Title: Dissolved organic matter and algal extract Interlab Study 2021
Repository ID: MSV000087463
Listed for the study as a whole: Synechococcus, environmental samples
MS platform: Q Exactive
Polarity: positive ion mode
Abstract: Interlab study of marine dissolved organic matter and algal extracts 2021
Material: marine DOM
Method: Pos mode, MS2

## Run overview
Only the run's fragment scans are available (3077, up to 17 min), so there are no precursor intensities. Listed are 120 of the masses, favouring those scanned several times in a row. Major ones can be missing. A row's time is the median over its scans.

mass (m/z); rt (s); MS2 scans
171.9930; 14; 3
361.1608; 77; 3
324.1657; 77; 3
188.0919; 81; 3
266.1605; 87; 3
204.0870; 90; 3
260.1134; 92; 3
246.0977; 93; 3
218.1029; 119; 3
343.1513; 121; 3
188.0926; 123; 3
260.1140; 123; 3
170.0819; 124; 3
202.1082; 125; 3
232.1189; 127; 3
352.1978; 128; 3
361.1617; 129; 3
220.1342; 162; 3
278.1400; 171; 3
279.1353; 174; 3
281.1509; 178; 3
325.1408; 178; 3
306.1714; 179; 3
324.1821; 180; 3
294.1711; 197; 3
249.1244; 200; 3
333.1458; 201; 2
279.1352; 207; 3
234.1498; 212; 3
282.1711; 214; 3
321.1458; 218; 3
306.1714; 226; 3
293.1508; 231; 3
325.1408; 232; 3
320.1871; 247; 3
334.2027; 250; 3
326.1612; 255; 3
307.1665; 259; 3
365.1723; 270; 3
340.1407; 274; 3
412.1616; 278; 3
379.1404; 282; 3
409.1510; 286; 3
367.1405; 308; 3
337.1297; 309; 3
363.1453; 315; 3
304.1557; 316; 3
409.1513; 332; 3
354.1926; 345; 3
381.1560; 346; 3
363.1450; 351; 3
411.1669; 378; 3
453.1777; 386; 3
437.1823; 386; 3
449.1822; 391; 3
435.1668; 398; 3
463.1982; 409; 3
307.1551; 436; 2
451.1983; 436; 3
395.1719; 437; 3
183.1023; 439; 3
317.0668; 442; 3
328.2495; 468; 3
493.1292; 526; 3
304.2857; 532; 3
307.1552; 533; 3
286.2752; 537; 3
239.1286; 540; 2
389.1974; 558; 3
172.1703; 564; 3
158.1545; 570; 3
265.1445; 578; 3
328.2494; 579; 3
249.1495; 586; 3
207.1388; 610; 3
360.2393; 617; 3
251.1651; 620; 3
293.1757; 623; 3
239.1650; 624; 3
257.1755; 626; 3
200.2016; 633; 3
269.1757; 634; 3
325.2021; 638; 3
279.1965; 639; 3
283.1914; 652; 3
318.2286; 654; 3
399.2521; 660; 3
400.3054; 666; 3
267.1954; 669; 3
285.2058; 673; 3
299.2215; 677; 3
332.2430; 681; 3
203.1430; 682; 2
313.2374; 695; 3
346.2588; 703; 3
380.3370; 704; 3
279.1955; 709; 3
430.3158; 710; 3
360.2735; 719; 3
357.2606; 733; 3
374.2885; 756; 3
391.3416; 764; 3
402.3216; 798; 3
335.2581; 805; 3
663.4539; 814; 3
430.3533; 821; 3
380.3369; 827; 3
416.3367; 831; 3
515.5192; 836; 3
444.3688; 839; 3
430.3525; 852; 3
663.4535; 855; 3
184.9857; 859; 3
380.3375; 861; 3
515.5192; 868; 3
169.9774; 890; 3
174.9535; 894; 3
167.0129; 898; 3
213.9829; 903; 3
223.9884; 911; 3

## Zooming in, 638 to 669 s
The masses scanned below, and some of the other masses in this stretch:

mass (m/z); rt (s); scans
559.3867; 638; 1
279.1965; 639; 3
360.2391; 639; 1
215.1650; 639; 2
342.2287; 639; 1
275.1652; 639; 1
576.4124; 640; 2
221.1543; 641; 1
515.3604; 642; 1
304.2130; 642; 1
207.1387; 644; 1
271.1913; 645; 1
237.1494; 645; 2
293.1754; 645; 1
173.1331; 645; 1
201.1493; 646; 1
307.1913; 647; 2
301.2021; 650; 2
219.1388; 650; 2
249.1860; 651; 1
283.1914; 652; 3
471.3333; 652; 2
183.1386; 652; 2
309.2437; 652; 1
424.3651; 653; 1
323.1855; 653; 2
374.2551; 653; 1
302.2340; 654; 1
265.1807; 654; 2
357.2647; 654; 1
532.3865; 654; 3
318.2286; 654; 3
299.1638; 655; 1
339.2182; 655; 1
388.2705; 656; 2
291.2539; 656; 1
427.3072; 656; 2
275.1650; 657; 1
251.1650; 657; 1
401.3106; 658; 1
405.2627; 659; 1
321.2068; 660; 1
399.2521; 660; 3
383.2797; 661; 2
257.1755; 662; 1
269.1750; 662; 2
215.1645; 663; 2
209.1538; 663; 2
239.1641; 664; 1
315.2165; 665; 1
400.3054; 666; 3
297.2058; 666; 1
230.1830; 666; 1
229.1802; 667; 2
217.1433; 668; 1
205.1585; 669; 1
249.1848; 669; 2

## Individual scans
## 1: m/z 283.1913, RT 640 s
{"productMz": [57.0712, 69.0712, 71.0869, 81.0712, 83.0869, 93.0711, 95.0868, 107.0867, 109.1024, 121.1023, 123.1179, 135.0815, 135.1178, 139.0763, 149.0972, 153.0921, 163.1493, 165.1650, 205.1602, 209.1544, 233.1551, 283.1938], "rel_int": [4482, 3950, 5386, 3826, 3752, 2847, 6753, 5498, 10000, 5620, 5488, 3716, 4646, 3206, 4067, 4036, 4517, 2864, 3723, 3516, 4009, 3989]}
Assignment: Ion formula C16H27O4+; adduct and structure open. Estimated probability 1.00.
Peak formulas, by exact mass:
57.0712 C4H9+
69.0712 C5H9+
71.0869 C5H11+
81.0712 C6H9+
83.0869 C6H11+
93.0711 C7H9+ (C9H18O4 lost)
95.0868 C7H11+ (C9H16O4 lost)
107.0867 C8H11+ (C8H16O4 lost)
109.1024 C8H13+ (C8H14O4 lost)
123.1179 C9H15+ (C7H12O4 lost)
135.1178 C10H15+ (C6H12O4 lost)
139.0763 C8H11O2+ (C8H16O2 lost)
149.0972 C10H13O+ (C6H14O3 lost)
153.0921 C9H13O2+ (C7H14O2 lost)
163.1493 C12H19+ (C4H8O4 lost)
165.1650 C12H21+ (C4H6O4 lost)
205.1602 C14H21O+ (C2H6O3 lost)
209.1544 C13H21O2+ (C3H6O2 lost)
233.1551 C15H21O2+
283.1938 C16H27O4+ (precursor)

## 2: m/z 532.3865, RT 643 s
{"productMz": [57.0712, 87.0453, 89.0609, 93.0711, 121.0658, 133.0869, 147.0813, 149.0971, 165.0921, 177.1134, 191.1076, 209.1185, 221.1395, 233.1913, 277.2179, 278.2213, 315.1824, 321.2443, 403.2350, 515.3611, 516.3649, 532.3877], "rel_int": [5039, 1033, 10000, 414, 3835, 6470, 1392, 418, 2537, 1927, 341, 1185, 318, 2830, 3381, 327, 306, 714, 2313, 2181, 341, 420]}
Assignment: Likely formula C28H50O8 ([M+NH4]+, ion C28H54NO8+). Estimated probability 0.97. Class: Benzene and substituted derivatives.
Peak formulas, by exact mass:
57.0712 C4H9+
87.0453 C4H7O2+
93.0711 C7H9+
121.0658 C8H9O+
147.0813 C10H11O+
149.0971 C10H13O+
165.0921 C10H13O2+
209.1185 C12H17O3+
233.1913 C16H25O+
277.2179 C18H29O2+
403.2350 C20H35O8+ (C8H19N lost)
515.3611 C28H51O8+ (NH3 lost)
532.3877 C28H54NO8+ (precursor)
Possible structures for C28H50O8 [M+NH4]+ (probability):
CC(C)(C)CC(C)(C)c1ccc(OCCOCCOCCOCCOCCOCCOCCO)cc1 0.58
not listed 0.42

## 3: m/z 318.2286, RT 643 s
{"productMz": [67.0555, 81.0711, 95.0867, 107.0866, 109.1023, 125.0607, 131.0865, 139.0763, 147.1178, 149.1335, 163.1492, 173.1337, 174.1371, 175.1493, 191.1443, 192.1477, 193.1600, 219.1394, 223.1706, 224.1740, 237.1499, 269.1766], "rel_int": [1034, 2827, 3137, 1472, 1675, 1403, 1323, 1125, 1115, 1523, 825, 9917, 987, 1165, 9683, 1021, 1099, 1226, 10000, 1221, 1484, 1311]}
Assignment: Likely formula C16H28O5 ([M+NH4]+, ion C16H32NO5+). Estimated probability 0.98.
Peak formulas, by exact mass:
67.0555 C5H7+
81.0711 C6H9+
95.0867 C7H11+
107.0866 C8H11+
109.1023 C8H13+
125.0607 C7H9O2+
131.0865 C10H11+
139.0763 C8H11O2+
147.1178 C11H15+
149.1335 C11H17+
163.1492 C12H19+
173.1337 C13H17+
175.1493 C13H19+
191.1443 C13H19O+
193.1600 C13H21O+
219.1394 C14H19O2+
223.1706 C14H23O2+
237.1499 C14H21O3+
269.1766 C15H25O4+

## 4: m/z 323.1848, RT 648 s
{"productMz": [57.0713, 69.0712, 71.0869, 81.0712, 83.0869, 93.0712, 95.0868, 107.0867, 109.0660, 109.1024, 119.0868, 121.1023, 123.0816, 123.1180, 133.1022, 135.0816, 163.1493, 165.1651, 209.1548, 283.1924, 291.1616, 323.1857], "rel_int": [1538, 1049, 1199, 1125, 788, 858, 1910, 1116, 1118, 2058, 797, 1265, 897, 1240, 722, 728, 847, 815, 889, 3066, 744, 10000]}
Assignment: Likely formula C16H28O5 ([M+Na]+, ion C16H28NaO5+). Another ion of the same compound would help confirm this. Estimated probability 0.82.
Peak formulas, by exact mass:
57.0713 C4H9+
69.0712 C5H9+
71.0869 C5H11+
81.0712 C6H9+
83.0869 C6H11+
93.0712 C7H9+
95.0868 C7H11+
107.0867 C8H11+
109.0660 C7H9O+
109.1024 C8H13+
119.0868 C9H11+
123.1180 C9H15+
163.1493 C12H19+ (C4H9NaO5 lost)
165.1651 C12H21+ (C4H7NaO5 lost)
209.1548 C13H21O2+ (C3H7NaO3 lost)
283.1924 C16H27O4+ (HNaO lost)
323.1857 C16H28NaO5+ (precursor)

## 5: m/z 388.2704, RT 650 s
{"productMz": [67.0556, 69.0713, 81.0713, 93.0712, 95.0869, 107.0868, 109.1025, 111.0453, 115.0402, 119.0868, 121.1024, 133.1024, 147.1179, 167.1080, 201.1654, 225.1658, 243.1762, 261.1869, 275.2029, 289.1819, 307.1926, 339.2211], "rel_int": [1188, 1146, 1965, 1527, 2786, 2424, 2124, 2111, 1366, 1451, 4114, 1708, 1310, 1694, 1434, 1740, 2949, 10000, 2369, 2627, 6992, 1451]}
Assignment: Likely formula C20H34O6 ([M+NH4]+, ion C20H38NO6+). Estimated probability 0.96.
Peak formulas, by exact mass:
67.0556 C5H7+
69.0713 C5H9+
81.0713 C6H9+
93.0712 C7H9+
95.0869 C7H11+
107.0868 C8H11+
109.1025 C8H13+
111.0453 C6H7O2+
115.0402 C5H7O3+
119.0868 C9H11+
147.1179 C11H15+
167.1080 C10H15O2+
201.1654 C15H21+
225.1658 C17H21+
243.1762 C17H23O+
261.1869 C17H25O2+
275.2029 C18H27O2+
289.1819 C18H25O3+
307.1926 C18H27O4+
339.2211 C19H31O5+

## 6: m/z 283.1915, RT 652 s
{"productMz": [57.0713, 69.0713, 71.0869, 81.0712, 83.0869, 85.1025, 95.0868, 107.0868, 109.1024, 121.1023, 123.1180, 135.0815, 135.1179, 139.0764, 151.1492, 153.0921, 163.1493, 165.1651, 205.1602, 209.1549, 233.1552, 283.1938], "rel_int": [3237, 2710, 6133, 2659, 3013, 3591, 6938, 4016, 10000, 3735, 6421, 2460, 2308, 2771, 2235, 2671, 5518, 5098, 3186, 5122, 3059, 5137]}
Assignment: Ion formula C16H27O4+; adduct and structure open. Estimated probability 1.00.
Peak formulas, by exact mass:
57.0713 C4H9+
69.0713 C5H9+
71.0869 C5H11+
81.0712 C6H9+
83.0869 C6H11+
85.1025 C6H13+ (C10H14O4 lost)
95.0868 C7H11+ (C9H16O4 lost)
107.0868 C8H11+ (C8H16O4 lost)
109.1024 C8H13+ (C8H14O4 lost)
123.1180 C9H15+ (C7H12O4 lost)
135.1179 C10H15+ (C6H12O4 lost)
139.0764 C8H11O2+ (C8H16O2 lost)
151.1492 C11H19+ (C5H8O4 lost)
153.0921 C9H13O2+ (C7H14O2 lost)
163.1493 C12H19+ (C4H8O4 lost)
165.1651 C12H21+ (C4H6O4 lost)
205.1602 C14H21O+ (C2H6O3 lost)
209.1549 C13H21O2+ (C3H6O2 lost)
233.1552 C15H21O2+
283.1938 C16H27O4+ (precursor)

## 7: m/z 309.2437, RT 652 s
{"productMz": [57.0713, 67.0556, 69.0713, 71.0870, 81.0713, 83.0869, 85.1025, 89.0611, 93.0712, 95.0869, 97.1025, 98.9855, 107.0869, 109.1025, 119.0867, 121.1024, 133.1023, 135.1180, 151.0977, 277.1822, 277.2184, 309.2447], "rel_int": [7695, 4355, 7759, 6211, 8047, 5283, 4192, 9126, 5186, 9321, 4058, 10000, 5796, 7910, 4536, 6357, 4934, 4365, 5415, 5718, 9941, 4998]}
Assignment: Ion formula C19H33O3+; adduct and structure open. Estimated probability 1.00.
Peak formulas, by exact mass:
57.0713 C4H9+
67.0556 C5H7+
69.0713 C5H9+
71.0870 C5H11+
81.0713 C6H9+
83.0869 C6H11+
85.1025 C6H13+
93.0712 C7H9+
95.0869 C7H11+
97.1025 C7H13+
107.0869 C8H11+
109.1025 C8H13+
119.0867 C9H11+ (C10H22O3 lost)
135.1180 C10H15+ (C9H18O3 lost)
277.2184 C18H29O2+ (CH4O lost)
309.2447 C19H33O3+ (precursor)

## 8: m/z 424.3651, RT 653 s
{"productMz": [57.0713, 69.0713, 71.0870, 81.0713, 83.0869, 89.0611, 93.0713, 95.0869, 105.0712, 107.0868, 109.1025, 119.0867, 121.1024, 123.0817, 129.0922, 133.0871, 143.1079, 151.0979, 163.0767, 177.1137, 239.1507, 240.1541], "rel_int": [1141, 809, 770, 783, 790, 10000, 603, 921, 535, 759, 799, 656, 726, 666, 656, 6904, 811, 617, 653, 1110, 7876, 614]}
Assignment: [M+NH4]+ of C22H46O6; probably Laureth-5, CCCCCCCCCCCCOCCOCCOCCOCCOCCO or a near isomer. Estimated probability 0.76. Class: Organooxygen compounds.
Peak formulas, by exact mass:
57.0713 C4H9+
69.0713 C5H9+
71.0870 C5H11+
81.0713 C6H9+
83.0869 C6H11+
93.0713 C7H9+
95.0869 C7H11+
105.0712 C8H9+
107.0868 C8H11+
109.1025 C8H13+
119.0867 C9H11+
129.0922 C7H13O2+
143.1079 C8H15O2+
151.0979 C6H15O4+
239.1507 C10H23O6+ (C12H27N lost)
Possible structures for C22H46O6 [M+NH4]+ (probability):
Laureth-5, CCCCCCCCCCCCOCCOCCOCCOCCOCCO 0.34
CCCCCCCCCCC(C)OCCOCCOCCOCCOCCO 0.17
not listed 0.49

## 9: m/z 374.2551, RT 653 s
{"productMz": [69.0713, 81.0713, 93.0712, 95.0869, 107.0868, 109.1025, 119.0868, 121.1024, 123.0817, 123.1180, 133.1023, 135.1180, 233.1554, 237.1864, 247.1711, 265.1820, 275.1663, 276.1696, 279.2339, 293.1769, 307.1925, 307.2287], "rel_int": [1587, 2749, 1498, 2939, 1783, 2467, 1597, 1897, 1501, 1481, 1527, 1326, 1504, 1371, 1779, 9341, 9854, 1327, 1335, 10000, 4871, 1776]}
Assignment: Likely formula C19H32O6 ([M+NH4]+, ion C19H36NO6+). Estimated probability 0.97.
Peak formulas, by exact mass:
69.0713 C5H9+
81.0713 C6H9+
93.0712 C7H9+
95.0869 C7H11+
107.0868 C8H11+
109.1025 C8H13+
119.0868 C9H11+
123.1180 C9H15+
135.1180 C10H15+
237.1864 C15H25O2+ (C4H11NO4 lost)
247.1711 C16H23O2+
265.1820 C16H25O3+
275.1663 C17H23O3+
279.2339 C18H31O2+ (CH5NO4 lost)
293.1769 C17H25O4+
307.1925 C18H27O4+

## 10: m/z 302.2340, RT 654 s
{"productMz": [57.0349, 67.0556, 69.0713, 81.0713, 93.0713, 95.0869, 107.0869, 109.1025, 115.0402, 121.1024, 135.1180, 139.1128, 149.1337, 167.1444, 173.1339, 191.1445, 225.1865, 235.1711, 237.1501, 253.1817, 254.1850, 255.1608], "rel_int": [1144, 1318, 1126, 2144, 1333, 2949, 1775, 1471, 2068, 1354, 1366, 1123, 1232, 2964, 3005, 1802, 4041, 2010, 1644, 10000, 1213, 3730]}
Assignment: Likely formula C16H28O4 ([M+NH4]+, ion C16H32NO4+). Estimated probability 0.99.
Peak formulas, by exact mass:
57.0349 C3H5O+
67.0556 C5H7+
69.0713 C5H9+
81.0713 C6H9+
93.0713 C7H9+
95.0869 C7H11+
107.0869 C8H11+
109.1025 C8H13+ (C8H19NO4 lost)
115.0402 C5H7O3+ (C11H25NO lost)
135.1180 C10H15+
139.1128 C9H15O+ (C7H17NO3 lost)
149.1337 C11H17+
167.1444 C11H19O+ (C5H13NO3 lost)
173.1339 C13H17+
191.1445 C13H19O+
225.1865 C14H25O2+ (C2H7NO2 lost)
235.1711 C15H23O2+
253.1817 C15H25O3+

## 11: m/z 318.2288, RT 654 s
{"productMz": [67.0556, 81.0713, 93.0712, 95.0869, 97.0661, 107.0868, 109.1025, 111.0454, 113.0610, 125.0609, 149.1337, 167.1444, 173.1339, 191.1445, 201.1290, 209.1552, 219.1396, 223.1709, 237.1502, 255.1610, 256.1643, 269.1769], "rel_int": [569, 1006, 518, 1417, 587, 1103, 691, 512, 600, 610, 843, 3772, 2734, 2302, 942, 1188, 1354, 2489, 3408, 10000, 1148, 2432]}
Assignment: Likely formula C16H28O5 ([M+NH4]+, ion C16H32NO5+). Estimated probability 0.94.
Peak formulas, by exact mass:
67.0556 C5H7+
81.0713 C6H9+
93.0712 C7H9+
95.0869 C7H11+
97.0661 C6H9O+
107.0868 C8H11+
109.1025 C8H13+
111.0454 C6H7O2+
113.0610 C6H9O2+
125.0609 C7H9O2+
149.1337 C11H17+
167.1444 C11H19O+ (C5H13NO4 lost)
173.1339 C13H17+
191.1445 C13H19O+
201.1290 C14H17O+
209.1552 C13H21O2+
219.1396 C14H19O2+
223.1709 C14H23O2+
237.1502 C14H21O3+
255.1610 C14H23O4+
269.1769 C15H25O4+

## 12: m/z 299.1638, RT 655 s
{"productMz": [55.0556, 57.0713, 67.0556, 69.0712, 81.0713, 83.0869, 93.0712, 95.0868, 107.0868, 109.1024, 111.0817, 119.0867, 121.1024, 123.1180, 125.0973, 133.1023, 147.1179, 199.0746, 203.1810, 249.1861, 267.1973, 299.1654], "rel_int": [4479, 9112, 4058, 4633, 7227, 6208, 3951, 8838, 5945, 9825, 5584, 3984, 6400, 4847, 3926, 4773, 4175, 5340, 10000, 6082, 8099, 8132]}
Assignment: Ion formula C12H28O6P+; adduct and structure open. Estimated probability 0.90. Class: Organic phosphoric acids and derivatives. A better scan would help confirm this.
Peak formulas, by exact mass:
55.0556 C4H7+
57.0713 C4H9+
67.0556 C5H7+
69.0712 C5H9+
81.0713 C6H9+
83.0869 C6H11+
93.0712 C7H9+
95.0868 C7H11+
107.0868 C8H11+
109.1024 C8H13+
111.0817 C7H11O+
119.0867 C9H11+
123.1180 C9H15+
125.0973 C8H13O+
147.1179 C11H15+
199.0746 C6H16O5P+ (C6H12O lost)
299.1654 C12H28O6P+ (precursor)

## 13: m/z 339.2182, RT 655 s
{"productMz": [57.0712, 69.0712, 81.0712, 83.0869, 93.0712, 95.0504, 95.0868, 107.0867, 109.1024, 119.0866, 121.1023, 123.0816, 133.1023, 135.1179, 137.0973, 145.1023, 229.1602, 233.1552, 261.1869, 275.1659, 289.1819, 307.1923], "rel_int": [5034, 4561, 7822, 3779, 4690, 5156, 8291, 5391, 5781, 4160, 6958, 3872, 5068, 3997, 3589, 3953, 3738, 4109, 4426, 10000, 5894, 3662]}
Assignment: Ion formula C19H31O5+; adduct and structure open. Estimated probability 1.00.
Peak formulas, by exact mass:
57.0712 C4H9+
69.0712 C5H9+
81.0712 C6H9+
83.0869 C6H11+
93.0712 C7H9+
95.0504 C6H7O+
95.0868 C7H11+
107.0867 C8H11+
109.1024 C8H13+
119.0866 C9H11+
135.1179 C10H15+
137.0973 C9H13O+
229.1602 C16H21O+
233.1552 C15H21O2+ (C4H10O3 lost)
261.1869 C17H25O2+ (C2H6O3 lost)
275.1659 C17H23O3+
289.1819 C18H25O3+
307.1923 C18H27O4+ (CH4O lost)

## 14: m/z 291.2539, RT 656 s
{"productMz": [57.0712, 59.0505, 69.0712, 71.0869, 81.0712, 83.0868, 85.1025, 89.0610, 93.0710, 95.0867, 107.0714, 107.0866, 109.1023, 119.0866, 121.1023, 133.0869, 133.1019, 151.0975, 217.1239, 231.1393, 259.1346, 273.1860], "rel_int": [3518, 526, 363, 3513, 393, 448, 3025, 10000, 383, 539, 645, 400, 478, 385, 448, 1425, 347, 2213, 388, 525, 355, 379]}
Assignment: Tentatively 2-[2-(2-decoxyethoxy)ethoxy]ethanol, CCCCCCCCCCOCCOCCOCCO or a related isomer (C16H34O4, [M+H]+). Estimated probability 0.67. Class: Organooxygen compounds.
Peak formulas, by exact mass:
57.0712 C4H9+
59.0505 C3H7O+
71.0869 C5H11+
83.0868 C6H11+
85.1025 C6H13+
95.0867 C7H11+
107.0714 C4H11O3+ (C12H24O lost)
109.1023 C8H13+
151.0975 C6H15O4+ (C10H20 lost)

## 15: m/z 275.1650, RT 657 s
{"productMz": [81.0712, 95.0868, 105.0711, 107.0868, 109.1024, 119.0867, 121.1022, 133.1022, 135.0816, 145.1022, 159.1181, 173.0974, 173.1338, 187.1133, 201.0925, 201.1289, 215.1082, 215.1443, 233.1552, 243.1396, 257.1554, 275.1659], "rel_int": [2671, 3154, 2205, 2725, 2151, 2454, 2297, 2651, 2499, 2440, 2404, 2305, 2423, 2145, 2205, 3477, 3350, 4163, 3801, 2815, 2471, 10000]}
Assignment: Ion formula C17H23O3+; adduct and structure open. Estimated probability 1.00.
Peak formulas, by exact mass:
81.0712 C6H9+ (C11H14O3 lost)
95.0868 C7H11+ (C10H12O3 lost)
105.0711 C8H9+ (C9H14O3 lost)
107.0868 C8H11+ (C9H12O3 lost)
109.1024 C8H13+ (C9H10O3 lost)
119.0867 C9H11+ (C8H12O3 lost)
159.1181 C12H15+ (C5H8O3 lost)
173.0974 C12H13O+ (C5H10O2 lost)
173.1338 C13H17+ (C4H6O3 lost)
187.1133 C13H15O+ (C4H8O2 lost)
201.0925 C13H13O2+ (C4H10O lost)
201.1289 C14H17O+ (C3H6O2 lost)
215.1082 C14H15O2+ (C3H8O lost)
215.1443 C15H19O+ (C2H4O2 lost)
233.1552 C15H21O2+ (C2H2O lost)
243.1396 C16H19O2+ (CH4O lost)
257.1554 C17H21O2+ (H2O lost)
275.1659 C17H23O3+ (precursor)

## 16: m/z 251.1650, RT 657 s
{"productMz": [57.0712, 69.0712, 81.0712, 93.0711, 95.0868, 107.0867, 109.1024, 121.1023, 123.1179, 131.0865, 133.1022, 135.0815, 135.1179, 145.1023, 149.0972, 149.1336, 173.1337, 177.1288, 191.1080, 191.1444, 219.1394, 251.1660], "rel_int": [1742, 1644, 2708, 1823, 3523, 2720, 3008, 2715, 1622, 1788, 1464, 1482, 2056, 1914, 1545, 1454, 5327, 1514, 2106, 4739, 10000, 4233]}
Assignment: Likely formula C15H22O3 ([M+H]+, ion C15H23O3+). Estimated probability 0.95.
Peak formulas, by exact mass:
57.0712 C4H9+ (C11H14O3 lost)
69.0712 C5H9+ (C10H14O3 lost)
81.0712 C6H9+ (C9H14O3 lost)
93.0711 C7H9+ (C8H14O3 lost)
95.0868 C7H11+ (C8H12O3 lost)
107.0867 C8H11+ (C7H12O3 lost)
109.1024 C8H13+ (C7H10O3 lost)
123.1179 C9H15+ (C6H8O3 lost)
131.0865 C10H11+ (C5H12O3 lost)
135.1179 C10H15+ (C5H8O3 lost)
149.0972 C10H13O+ (C5H10O2 lost)
149.1336 C11H17+ (C4H6O3 lost)
173.1337 C13H17+ (C2H6O3 lost)
177.1288 C12H17O+ (C3H6O2 lost)
191.1080 C12H15O2+ (C3H8O lost)
191.1444 C13H19O+ (C2H4O2 lost)
219.1394 C14H19O2+ (CH4O lost)
251.1660 C15H23O3+ (precursor)

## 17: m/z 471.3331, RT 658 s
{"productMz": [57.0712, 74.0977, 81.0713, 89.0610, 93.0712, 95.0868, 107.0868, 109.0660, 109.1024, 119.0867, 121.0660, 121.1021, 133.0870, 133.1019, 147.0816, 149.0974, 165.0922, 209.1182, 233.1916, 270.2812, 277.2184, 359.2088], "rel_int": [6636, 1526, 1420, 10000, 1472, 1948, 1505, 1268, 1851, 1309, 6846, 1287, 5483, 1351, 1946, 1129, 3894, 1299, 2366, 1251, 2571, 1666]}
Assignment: Likely formula C26H46O7 ([M+H]+, ion C26H47O7+). Estimated probability 0.98.
Peak formulas, by exact mass:
57.0712 C4H9+
81.0713 C6H9+
93.0712 C7H9+
95.0868 C7H11+
107.0868 C8H11+
109.0660 C7H9O+
109.1024 C8H13+
119.0867 C9H11+
121.0660 C8H9O+
147.0816 C10H11O+
149.0974 C10H13O+
165.0922 C10H13O2+
209.1182 C12H17O3+
233.1916 C16H25O+
277.2184 C18H29O2+ (C8H18O5 lost)
359.2088 C18H31O7+ (C8H16 lost)
Possible structures for C26H46O7 [M+H]+ (probability):
CC(C)(C)CC(C)(C)c1ccc(OCCOCCOCCOCCOCCOCCO)cc1 0.47
CCCCCCCCc1ccc(OCCOCCOCCOCCOCCOCCO)cc1 0.04
not listed 0.49

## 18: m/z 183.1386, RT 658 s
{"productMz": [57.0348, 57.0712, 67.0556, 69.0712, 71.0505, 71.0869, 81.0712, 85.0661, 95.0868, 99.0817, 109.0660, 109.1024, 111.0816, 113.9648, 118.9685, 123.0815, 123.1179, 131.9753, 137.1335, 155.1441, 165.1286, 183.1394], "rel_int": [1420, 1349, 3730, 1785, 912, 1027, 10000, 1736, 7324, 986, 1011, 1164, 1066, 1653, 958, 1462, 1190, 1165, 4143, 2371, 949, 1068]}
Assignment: Likely formula C11H18O2 ([M+H]+, ion C11H19O2+). Estimated probability 0.82.
Peak formulas, by exact mass:
57.0348 C3H5O+ (C8H14O lost)
57.0712 C4H9+ (C7H10O2 lost)
67.0556 C5H7+ (C6H12O2 lost)
69.0712 C5H9+ (C6H10O2 lost)
71.0505 C4H7O+ (C7H12O lost)
71.0869 C5H11+ (C6H8O2 lost)
81.0712 C6H9+ (C5H10O2 lost)
85.0661 C5H9O+ (C6H10O lost)
95.0868 C7H11+ (C4H8O2 lost)
99.0817 C6H11O+ (C5H8O lost)
109.0660 C7H9O+ (C4H10O lost)
109.1024 C8H13+ (C3H6O2 lost)
111.0816 C7H11O+ (C4H8O lost)
123.1179 C9H15+ (C2H4O2 lost)
137.1335 C10H17+ (CH2O2 lost)
155.1441 C10H19O+ (CO lost)
165.1286 C11H17O+ (H2O lost)
183.1394 C11H19O2+ (precursor)

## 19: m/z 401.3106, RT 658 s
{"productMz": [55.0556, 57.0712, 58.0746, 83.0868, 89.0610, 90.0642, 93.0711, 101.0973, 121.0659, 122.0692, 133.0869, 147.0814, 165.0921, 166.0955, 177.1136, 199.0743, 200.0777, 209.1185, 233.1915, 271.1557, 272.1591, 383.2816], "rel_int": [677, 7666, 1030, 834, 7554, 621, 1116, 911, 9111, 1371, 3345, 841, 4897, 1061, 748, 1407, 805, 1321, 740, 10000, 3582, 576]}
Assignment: [M+NH4]+ of C22H38O5, probably Triton X-45(n=4), CC(C)(C)CC(C)(C)c1ccc(OCCOCCOCCOCCO)cc1. Estimated probability 0.72. Class: Benzene and substituted derivatives. The selected precursor is its M+1 isotope peak.

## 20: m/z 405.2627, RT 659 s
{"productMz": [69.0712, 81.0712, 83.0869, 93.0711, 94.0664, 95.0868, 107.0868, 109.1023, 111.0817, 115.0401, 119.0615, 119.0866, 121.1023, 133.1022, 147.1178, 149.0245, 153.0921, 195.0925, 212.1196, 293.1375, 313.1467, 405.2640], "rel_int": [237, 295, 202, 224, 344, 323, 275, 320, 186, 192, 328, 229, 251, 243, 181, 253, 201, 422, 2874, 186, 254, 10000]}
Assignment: Tentative composition C22H38NaO5+. Estimated probability 0.75.
Peak formulas, by exact mass:
69.0712 C5H9+
81.0712 C6H9+
83.0869 C6H11+
93.0711 C7H9+
95.0868 C7H11+
107.0868 C8H11+
109.1023 C8H13+
111.0817 C7H11O+
115.0401 C5H7O3+
119.0866 C9H11+
147.1178 C11H15+
149.0245 C8H5O3+
153.0921 C9H13O2+
293.1375 C14H22NaO5+ (C8H16 lost)
405.2640 C22H38NaO5+ (precursor)

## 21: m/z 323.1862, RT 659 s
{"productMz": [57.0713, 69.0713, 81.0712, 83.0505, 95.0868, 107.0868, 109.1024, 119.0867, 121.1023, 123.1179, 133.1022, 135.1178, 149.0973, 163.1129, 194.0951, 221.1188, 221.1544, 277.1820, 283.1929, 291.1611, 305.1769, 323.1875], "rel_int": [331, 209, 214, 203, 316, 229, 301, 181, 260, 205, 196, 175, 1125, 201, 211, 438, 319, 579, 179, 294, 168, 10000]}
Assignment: Likely formula C18H26O5 ([M+H]+, ion C18H27O5+). Estimated probability 0.76.
Peak formulas, by exact mass:
57.0713 C4H9+
69.0713 C5H9+
81.0712 C6H9+
83.0505 C5H7O+
95.0868 C7H11+
107.0868 C8H11+
109.1024 C8H13+
119.0867 C9H11+
123.1179 C9H15+
135.1178 C10H15+ (C8H12O5 lost)
149.0973 C10H13O+ (C8H14O4 lost)
163.1129 C11H15O+ (C7H12O4 lost)
194.0951 C11H14O3+•
221.1188 C13H17O3+ (C5H10O2 lost)
221.1544 C14H21O2+ (C4H6O3 lost)
277.1820 C17H25O3+ (CH2O2 lost)
291.1611 C17H23O4+ (CH4O lost)
305.1769 C18H25O4+ (H2O lost)
323.1875 C18H27O5+ (precursor)

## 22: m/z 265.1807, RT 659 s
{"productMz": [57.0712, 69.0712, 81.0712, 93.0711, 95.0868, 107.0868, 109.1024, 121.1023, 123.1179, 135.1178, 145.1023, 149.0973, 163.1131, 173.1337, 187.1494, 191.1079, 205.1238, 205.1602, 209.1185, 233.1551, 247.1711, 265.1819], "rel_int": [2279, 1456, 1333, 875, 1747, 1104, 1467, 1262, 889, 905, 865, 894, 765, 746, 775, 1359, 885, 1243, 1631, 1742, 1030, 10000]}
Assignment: Ion formula C16H25O3+; adduct and structure open. Estimated probability 0.99.
Peak formulas, by exact mass:
57.0712 C4H9+
69.0712 C5H9+ (C11H16O3 lost)
81.0712 C6H9+ (C10H16O3 lost)
93.0711 C7H9+ (C9H16O3 lost)
95.0868 C7H11+ (C9H14O3 lost)
107.0868 C8H11+ (C8H14O3 lost)
109.1024 C8H13+ (C8H12O3 lost)
123.1179 C9H15+ (C7H10O3 lost)
135.1178 C10H15+ (C6H10O3 lost)
149.0973 C10H13O+ (C6H12O2 lost)
163.1131 C11H15O+ (C5H10O2 lost)
173.1337 C13H17+ (C3H8O3 lost)
187.1494 C14H19+ (C2H6O3 lost)
191.1079 C12H15O2+ (C4H10O lost)
205.1238 C13H17O2+ (C3H8O lost)
205.1602 C14H21O+ (C2H4O2 lost)
209.1185 C12H17O3+ (C4H8 lost)
233.1551 C15H21O2+ (CH4O lost)
247.1711 C16H23O2+ (H2O lost)
265.1819 C16H25O3+ (precursor)

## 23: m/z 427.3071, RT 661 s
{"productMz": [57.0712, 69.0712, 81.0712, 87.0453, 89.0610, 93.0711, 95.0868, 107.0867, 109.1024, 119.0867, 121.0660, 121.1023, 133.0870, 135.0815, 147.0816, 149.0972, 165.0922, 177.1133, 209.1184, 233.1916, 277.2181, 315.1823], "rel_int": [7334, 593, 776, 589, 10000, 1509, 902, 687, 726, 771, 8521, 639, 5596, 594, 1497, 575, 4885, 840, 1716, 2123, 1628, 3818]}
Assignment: [M+H]+ of C24H42O6; best candidate, uncertain: CC(C)(C)CC(C)(C)c1ccc(OCCOCCOCCOCCOCCO)cc1. Estimated probability 0.57.
Peak formulas, by exact mass:
57.0712 C4H9+
69.0712 C5H9+
81.0712 C6H9+
87.0453 C4H7O2+
93.0711 C7H9+
95.0868 C7H11+
107.0867 C8H11+
109.1024 C8H13+
119.0867 C9H11+
121.0660 C8H9O+
147.0816 C10H11O+
149.0972 C10H13O+
165.0922 C10H13O2+
209.1184 C12H17O3+
233.1916 C16H25O+ (C8H18O5 lost)
277.2181 C18H29O2+ (C6H14O4 lost)
315.1823 C16H27O6+ (C8H16 lost)
Possible structures for C24H42O6 [M+H]+ (probability):
CC(C)(C)CC(C)(C)c1ccc(OCCOCCOCCOCCOCCO)cc1 0.57
CCCCCC(C)(C)c1ccc(OCCOCCOCCOCCOCCO)cc1 0.03
not listed 0.40

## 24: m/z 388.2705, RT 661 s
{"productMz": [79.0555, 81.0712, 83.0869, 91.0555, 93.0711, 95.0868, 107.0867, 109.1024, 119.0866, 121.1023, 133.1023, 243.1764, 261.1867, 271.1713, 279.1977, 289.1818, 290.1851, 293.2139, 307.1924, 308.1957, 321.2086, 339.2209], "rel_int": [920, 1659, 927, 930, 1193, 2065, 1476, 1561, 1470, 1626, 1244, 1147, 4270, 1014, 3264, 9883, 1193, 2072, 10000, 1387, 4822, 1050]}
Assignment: Likely formula C20H34O6 ([M+NH4]+, ion C20H38NO6+). Estimated probability 0.98.
Peak formulas, by exact mass:
79.0555 C6H7+
81.0712 C6H9+
83.0869 C6H11+
91.0555 C7H7+
93.0711 C7H9+
95.0868 C7H11+
107.0867 C8H11+
109.1024 C8H13+
119.0866 C9H11+
243.1764 C17H23O+
261.1867 C17H25O2+
271.1713 C18H23O2+
279.1977 C17H27O3+
289.1818 C18H25O3+
293.2139 C18H29O3+
307.1924 C18H27O4+
321.2086 C19H29O4+
339.2209 C19H31O5+

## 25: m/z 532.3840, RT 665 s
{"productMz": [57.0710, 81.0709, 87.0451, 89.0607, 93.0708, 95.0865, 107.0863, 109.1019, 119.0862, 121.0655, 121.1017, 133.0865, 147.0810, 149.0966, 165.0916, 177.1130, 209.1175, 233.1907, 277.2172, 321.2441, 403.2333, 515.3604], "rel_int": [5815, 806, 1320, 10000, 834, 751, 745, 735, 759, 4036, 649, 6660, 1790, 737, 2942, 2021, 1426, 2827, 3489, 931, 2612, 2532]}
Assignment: Likely formula C28H50O8 ([M+NH4]+, ion C28H54NO8+). Estimated probability 0.95. Class: Benzene and substituted derivatives.
Peak formulas, by exact mass:
57.0710 C4H9+
81.0709 C6H9+
87.0451 C4H7O2+
93.0708 C7H9+
95.0865 C7H11+
107.0863 C8H11+
109.1019 C8H13+
119.0862 C9H11+
121.0655 C8H9O+
147.0810 C10H11O+
149.0966 C10H13O+
165.0916 C10H13O2+
233.1907 C16H25O+
277.2172 C18H29O2+
515.3604 C28H51O8+ (NH3 lost)
Possible structures for C28H50O8 [M+NH4]+ (probability):
CC(C)(C)CC(C)(C)c1ccc(OCCOCCOCCOCCOCCOCCOCCO)cc1 0.57
not listed 0.43

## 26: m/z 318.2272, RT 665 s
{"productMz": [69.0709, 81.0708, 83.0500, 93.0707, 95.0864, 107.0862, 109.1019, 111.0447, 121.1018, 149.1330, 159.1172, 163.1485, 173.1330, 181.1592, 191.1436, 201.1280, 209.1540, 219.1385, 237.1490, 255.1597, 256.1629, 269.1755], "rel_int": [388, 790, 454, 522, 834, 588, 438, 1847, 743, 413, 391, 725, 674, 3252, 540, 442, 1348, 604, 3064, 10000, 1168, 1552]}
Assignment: Likely formula C16H28O5 ([M+NH4]+, ion C16H32NO5+).

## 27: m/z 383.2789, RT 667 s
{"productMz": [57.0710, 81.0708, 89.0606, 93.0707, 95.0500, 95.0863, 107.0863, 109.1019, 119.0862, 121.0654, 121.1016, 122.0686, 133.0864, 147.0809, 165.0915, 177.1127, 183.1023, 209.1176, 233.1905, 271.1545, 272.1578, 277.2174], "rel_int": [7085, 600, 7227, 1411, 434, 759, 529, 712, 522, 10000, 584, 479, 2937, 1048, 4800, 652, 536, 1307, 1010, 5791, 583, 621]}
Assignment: [M+H]+ of C22H38O5, probably Triton X-45(n=4), CC(C)(C)CC(C)(C)c1ccc(OCCOCCOCCOCCO)cc1. Estimated probability 0.76. Class: Benzene and substituted derivatives.
Peak formulas, by exact mass:
57.0710 C4H9+
81.0708 C6H9+
93.0707 C7H9+
95.0500 C6H7O+
95.0863 C7H11+
107.0863 C8H11+
109.1019 C8H13+
119.0862 C9H11+
121.0654 C8H9O+
147.0809 C10H11O+
165.0915 C10H13O2+
183.1023 C10H15O3+
277.2174 C18H29O2+ (C4H10O3 lost)
Possible structures for C22H38O5 [M+H]+ (probability):
Triton X-45(n=4), CC(C)(C)CC(C)(C)c1ccc(OCCOCCOCCOCCO)cc1 0.76
not listed 0.24

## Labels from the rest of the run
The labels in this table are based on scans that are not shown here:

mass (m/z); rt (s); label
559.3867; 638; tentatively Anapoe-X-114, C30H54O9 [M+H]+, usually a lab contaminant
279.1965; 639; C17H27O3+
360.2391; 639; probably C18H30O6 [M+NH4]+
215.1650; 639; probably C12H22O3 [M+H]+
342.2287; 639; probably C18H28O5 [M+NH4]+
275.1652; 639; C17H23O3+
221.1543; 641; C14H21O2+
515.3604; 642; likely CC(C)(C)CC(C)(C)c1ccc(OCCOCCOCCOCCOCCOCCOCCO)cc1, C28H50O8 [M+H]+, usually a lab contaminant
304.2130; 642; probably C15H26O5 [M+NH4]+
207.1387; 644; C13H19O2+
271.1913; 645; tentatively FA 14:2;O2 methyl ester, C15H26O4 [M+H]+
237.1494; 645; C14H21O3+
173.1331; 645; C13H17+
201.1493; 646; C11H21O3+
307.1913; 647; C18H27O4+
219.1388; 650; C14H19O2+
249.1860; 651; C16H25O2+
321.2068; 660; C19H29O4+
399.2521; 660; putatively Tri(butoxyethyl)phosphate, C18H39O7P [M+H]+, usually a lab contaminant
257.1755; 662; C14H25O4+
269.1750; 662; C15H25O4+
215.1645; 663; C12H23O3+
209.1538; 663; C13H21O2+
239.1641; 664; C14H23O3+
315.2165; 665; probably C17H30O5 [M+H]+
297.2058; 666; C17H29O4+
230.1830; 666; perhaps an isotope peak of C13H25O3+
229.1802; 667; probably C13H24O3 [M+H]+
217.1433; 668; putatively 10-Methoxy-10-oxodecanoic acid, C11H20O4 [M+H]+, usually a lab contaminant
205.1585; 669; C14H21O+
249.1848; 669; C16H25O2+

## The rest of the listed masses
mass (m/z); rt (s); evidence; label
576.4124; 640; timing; probably [M+NH4]+ of the molecule that gives 559.3867 (tentatively Anapoe-X-114), usually a lab contaminant
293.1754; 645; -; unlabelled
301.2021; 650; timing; probably [M+H]+ of the molecule that gives 318.2286 (C16H28O5)
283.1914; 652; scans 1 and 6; C16H27O4+
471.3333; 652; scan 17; probably C26H46O7 [M+H]+, in a PEG-type series, so probably a contaminant
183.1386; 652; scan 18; probably C11H18O2 [M+H]+
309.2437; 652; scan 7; C19H33O3+
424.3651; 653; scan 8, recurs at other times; likely Laureth-5 or an isomer, C22H46O6 [M+NH4]+, usually a lab contaminant (perhaps background, or a peak's tail)
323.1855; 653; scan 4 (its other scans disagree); probably C16H28O5 [M+Na]+
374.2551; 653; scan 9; probably C19H32O6 [M+NH4]+
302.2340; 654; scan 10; probably C16H28O4 [M+NH4]+
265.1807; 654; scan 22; C16H25O3+
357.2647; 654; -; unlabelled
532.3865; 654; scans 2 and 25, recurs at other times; probably C28H50O8 [M+NH4]+ (perhaps background, or a peak's tail)
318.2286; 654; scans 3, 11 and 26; probably C16H28O5 [M+NH4]+
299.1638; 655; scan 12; probably C12H28O6P+
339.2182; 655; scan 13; C19H31O5+
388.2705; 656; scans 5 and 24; probably C20H34O6 [M+NH4]+
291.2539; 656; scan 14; tentatively 2-[2-(2-decoxyethoxy)ethoxy]ethanol or an isomer, C16H34O4 [M+H]+, usually a lab contaminant
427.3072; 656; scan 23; tentatively CC(C)(C)CC(C)(C)c1ccc(OCCOCCOCCOCCOCCO)cc1, C24H42O6 [M+H]+, usually a lab contaminant
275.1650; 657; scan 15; C17H23O3+
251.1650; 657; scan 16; probably C15H22O3 [M+H]+
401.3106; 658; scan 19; perhaps an isotope peak of C22H42NO5+
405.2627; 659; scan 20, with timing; probably [M+Na]+ of the molecule that gives 383.2797 (likely Triton X-45(n=4)), usually a lab contaminant
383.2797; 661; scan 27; likely Triton X-45(n=4), C22H38O5 [M+H]+, usually a lab contaminant
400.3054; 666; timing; probably [M+NH4]+ of the molecule that gives 383.2797 (likely Triton X-45(n=4)), usually a lab contaminant

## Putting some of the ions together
- At 638 s, 2 masses probably come from one molecule, tentatively Anapoe-X-114 (C30H54O9), usually a lab contaminant: 559.3867 [M+H]+ and 576.4124 [M+NH4]+.
- At 654 s, 2 masses probably come from one molecule, C16H28O5: 318.2286 [M+NH4]+ and 301.2021 [M+H]+.
- At 661 s, 3 masses probably come from one molecule, likely Triton X-45(n=4) (C22H38O5), usually a lab contaminant: 383.2797 [M+H]+, 405.2627 [M+Na]+ and 400.3054 [M+NH4]+.